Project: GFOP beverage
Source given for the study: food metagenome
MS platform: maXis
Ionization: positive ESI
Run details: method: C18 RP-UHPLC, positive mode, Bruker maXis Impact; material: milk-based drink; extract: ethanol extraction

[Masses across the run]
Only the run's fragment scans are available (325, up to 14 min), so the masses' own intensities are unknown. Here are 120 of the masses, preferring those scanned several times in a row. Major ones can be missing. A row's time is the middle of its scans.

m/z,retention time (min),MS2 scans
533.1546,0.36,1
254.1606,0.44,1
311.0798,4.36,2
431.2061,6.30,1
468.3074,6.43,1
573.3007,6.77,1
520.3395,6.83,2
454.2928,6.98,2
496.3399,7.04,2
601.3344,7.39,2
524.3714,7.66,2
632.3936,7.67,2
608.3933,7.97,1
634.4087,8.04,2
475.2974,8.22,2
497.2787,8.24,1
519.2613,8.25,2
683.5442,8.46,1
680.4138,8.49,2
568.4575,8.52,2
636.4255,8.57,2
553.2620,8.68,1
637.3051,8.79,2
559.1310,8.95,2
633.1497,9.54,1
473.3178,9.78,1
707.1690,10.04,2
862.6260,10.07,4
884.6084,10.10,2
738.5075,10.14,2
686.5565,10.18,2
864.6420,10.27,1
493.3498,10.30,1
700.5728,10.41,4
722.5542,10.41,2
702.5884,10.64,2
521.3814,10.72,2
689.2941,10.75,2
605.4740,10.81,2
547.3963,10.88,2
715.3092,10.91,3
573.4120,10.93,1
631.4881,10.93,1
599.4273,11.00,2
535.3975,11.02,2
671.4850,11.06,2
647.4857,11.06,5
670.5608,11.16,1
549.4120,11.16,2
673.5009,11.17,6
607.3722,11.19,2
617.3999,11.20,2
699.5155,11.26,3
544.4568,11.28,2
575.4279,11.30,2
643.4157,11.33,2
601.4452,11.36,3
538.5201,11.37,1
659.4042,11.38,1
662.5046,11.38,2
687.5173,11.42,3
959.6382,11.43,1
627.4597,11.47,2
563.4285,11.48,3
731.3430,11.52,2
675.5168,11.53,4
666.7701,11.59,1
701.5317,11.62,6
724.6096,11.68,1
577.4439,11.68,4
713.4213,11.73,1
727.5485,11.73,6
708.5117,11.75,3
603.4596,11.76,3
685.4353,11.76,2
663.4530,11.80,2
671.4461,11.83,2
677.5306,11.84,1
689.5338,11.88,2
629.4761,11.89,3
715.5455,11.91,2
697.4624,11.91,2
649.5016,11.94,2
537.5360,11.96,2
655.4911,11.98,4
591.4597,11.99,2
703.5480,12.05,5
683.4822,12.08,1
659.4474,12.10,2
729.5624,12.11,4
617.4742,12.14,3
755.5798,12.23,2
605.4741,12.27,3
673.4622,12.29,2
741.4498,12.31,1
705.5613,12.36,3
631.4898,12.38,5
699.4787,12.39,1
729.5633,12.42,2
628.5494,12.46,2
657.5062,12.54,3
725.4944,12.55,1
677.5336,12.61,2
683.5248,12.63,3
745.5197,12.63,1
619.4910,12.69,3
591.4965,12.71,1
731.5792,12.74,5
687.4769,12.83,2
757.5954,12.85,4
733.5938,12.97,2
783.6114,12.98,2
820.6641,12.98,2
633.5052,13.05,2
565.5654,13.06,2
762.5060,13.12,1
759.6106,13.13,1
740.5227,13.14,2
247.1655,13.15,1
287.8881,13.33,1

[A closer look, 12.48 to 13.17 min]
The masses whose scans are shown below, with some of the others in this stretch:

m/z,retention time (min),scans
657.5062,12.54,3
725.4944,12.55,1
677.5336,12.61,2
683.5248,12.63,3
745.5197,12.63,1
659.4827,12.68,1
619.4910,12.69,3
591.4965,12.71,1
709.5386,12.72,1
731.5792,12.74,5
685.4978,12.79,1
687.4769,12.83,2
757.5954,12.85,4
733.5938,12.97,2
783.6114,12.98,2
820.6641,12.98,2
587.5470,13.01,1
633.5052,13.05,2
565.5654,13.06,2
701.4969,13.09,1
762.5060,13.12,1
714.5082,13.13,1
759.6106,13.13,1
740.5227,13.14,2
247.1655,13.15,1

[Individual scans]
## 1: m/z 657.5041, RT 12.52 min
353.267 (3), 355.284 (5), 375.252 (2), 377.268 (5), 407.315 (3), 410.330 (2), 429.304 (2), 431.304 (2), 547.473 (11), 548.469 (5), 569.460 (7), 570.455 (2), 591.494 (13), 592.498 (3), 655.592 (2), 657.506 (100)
Likely formula C39H70O6 ([M+Na]+, ion C39H70NaO6+). Confidence 0.94.
Peak assignments:
353.267: C21H37O4+
355.284: C21H39O4+
375.252: C23H35O4+
377.268: C23H37O4+
407.315: C25H43O4+
547.473: C35H63O4+
657.506: C39H70NaO6+ (precursor)

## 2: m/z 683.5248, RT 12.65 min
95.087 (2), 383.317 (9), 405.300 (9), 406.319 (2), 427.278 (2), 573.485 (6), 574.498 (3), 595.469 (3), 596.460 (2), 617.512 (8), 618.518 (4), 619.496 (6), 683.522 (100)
Ion formula probably C41H72NaO6+.
Peak assignments:
405.300: C25H41O4+
406.319: C27H43NaO+•
427.278: C25H40NaO4+
683.522: C41H72NaO6+ (precursor)

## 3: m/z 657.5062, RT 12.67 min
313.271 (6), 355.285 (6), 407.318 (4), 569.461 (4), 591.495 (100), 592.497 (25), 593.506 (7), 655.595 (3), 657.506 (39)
Likely formula C39H70O6 ([M+Na]+, ion C39H70NaO6+). Confidence 0.86.
Peak assignments:
313.271: C19H37O3+
355.285: C21H39O4+
657.506: C39H70NaO6+ (precursor)

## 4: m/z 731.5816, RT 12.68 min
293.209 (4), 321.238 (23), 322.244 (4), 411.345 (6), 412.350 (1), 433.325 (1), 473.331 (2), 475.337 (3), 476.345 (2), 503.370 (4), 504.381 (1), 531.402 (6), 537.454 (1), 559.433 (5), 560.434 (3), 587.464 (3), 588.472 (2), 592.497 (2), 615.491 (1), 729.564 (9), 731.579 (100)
Ion formula probably C43H80NaO7+.
Peak assignments:
321.238: C18H34NaO3+
433.325: C25H46NaO4+
475.337: C27H48NaO5+
503.370: C29H52NaO5+
531.402: C31H56NaO5+
559.433: C33H60NaO5+
587.464: C35H64NaO5+
615.491: C37H68NaO5+
731.579: C43H80NaO7+ (precursor)

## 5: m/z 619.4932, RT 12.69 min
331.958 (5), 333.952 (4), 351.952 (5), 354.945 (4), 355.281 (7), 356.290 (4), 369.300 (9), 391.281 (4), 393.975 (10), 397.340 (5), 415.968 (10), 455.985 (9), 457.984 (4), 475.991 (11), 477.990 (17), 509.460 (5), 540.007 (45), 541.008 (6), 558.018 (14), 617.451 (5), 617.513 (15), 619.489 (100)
Composition C36H68NaO6+; not identified further. Much of the strong signal is not assigned to this ion.

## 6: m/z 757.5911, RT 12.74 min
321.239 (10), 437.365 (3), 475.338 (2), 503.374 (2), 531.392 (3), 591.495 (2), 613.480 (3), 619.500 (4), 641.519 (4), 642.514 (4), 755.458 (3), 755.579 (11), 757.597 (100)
Ion formula probably C45H82NaO7+. A better scan would help confirm this.

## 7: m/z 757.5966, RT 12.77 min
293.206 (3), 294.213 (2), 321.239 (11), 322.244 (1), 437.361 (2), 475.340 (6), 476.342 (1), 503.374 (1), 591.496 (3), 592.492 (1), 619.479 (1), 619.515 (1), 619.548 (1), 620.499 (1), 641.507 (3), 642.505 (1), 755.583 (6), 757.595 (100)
Ion formula probably C45H82NaO7+.
Peak assignments:
293.206: C16H30NaO3+
321.239: C18H34NaO3+
503.374: C31H51O5+
619.548: C36H75O7+
641.507: C39H70NaO5+
757.595: C45H82NaO7+ (precursor)

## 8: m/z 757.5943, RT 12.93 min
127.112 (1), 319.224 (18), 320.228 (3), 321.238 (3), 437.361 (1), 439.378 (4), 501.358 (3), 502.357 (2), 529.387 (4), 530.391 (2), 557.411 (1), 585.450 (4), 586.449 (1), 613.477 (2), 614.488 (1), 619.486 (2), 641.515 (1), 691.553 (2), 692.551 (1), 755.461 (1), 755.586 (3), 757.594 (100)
Ion formula probably C45H82NaO7+.
Peak assignments:
319.224: C18H32NaO3+
321.238: C18H34NaO3+
439.378: C27H51O4+
529.387: C31H54NaO5+
585.450: C35H62NaO5+
613.477: C37H66NaO5+
619.486: C36H68NaO6+
757.594: C45H82NaO7+ (precursor)

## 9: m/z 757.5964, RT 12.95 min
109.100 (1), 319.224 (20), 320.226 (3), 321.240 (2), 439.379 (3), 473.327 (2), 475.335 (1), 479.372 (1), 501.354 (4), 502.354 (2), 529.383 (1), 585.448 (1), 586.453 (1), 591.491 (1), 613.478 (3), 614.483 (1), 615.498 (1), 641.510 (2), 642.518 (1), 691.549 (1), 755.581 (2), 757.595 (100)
Ion formula probably C45H82NaO7+.
Peak assignments:
109.100: C8H13+
319.224: C18H32NaO3+
439.379: C27H51O4+
475.335: C27H48NaO5+
501.354: C29H50NaO5+
529.383: C31H54NaO5+
585.448: C35H62NaO5+
591.491: C35H68NaO5+
613.478: C37H66NaO5+
615.498: C39H67O5+
641.510: C39H70NaO5+
757.595: C45H82NaO7+ (precursor)

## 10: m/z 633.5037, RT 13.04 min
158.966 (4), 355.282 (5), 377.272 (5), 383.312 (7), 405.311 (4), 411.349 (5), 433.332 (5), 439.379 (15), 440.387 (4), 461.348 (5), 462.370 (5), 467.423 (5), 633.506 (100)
Composition C37H70NaO6+; not identified further. A better scan would help confirm this.

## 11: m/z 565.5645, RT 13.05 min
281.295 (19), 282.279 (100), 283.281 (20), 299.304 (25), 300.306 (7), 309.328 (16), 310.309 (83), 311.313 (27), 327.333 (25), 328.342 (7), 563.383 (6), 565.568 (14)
Likely formula C36H72N2O2 ([M+H]+, ion C36H73N2O2+). Confidence 0.99. Likely class: Fatty Acyls.
Chance of each structure for C36H72N2O2 [M+H]+:
N-[2-(hexadecanoylamino)ethyl]octadecanamide, CCCCCCCCCCCCCCCCCC(=O)NCCNC(=O)CCCCCCCCCCCCCCC, p=0.61
not listed, p=0.39
Peak assignments:
281.295: C18H37N2+
282.279: C18H36NO+
299.304: C18H39N2O+
310.309: C20H40NO+
565.568: C36H73N2O2+ (precursor)

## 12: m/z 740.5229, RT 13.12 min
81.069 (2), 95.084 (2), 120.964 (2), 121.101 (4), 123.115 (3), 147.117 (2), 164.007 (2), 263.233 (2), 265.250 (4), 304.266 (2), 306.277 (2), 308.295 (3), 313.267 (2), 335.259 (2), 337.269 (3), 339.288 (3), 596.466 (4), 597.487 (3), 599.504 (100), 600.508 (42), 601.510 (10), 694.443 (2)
Lipid: PE 36:4 (C41H74NO8P, [M+H]+).
Peak assignments:
121.101: C9H13+
599.504: C39H67O4+

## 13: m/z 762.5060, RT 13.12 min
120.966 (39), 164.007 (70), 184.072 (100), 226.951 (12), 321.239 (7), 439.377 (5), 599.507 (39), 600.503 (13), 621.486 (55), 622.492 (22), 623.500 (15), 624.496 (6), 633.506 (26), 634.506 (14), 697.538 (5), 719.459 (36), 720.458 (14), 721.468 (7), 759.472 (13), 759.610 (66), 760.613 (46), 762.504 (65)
Elutes with scan 12, and the two masses fit one molecule, C41H74NO8P, as [M+H]+ there and [M+Na]+ here. That would make the ion C41H74NNaO8P+.
Peak assignments:
164.007: C2H8NNaO4P+
321.239: C18H34NaO3+
439.377: C27H51O4+
719.459: C39H69NaO8P+
720.458: C38H68NNaO8P+
762.504: C41H74NNaO8P+ (precursor)

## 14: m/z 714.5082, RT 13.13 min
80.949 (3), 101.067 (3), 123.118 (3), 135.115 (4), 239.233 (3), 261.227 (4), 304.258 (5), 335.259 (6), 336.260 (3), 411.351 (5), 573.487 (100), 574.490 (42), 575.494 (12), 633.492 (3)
Lipid: PE 34:3 (C39H72NO8P, [M+H]+).
Peak assignments:
135.115: C10H15+
573.487: C37H65O4+

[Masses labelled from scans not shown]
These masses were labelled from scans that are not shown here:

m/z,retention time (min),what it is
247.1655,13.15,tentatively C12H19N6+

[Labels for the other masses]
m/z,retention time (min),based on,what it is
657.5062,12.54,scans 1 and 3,probably C39H70O6 [M+Na]+
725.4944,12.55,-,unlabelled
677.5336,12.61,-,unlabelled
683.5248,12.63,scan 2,tentatively C41H72NaO6+
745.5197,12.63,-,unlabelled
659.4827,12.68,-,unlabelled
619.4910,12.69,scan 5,probably C36H68NaO6+ (the spectrum may be mixed)
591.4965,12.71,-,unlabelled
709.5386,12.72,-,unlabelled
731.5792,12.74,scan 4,tentatively C43H80NaO7+
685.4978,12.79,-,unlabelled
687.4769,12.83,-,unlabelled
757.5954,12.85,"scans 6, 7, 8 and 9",tentatively C45H82NaO7+
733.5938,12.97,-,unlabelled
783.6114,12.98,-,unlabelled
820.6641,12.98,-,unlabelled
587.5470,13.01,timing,probably [M+Na]+ of the molecule that gives 565.5654 (C36H72N2O2)
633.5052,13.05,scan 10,probably C37H70NaO6+
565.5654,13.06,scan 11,probably C36H72N2O2 [M+H]+
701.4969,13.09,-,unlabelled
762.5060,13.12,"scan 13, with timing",probably [M+Na]+ of the molecule that gives 740.5227 (PE 36:4)
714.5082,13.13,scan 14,"PE 34:3, C39H72NO8P [M+H]+"
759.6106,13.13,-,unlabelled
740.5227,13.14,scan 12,"PE 36:4, C41H74NO8P [M+H]+"

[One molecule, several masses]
- At 13.06 min, 2 masses probably come from one molecule, C36H72N2O2: 565.5654 [M+H]+ and 587.5470 [M+Na]+.
- At 13.14 min, 2 masses probably come from one molecule, PE 36:4 (C41H74NO8P): 740.5227 [M+H]+ and 762.5060 [M+Na]+.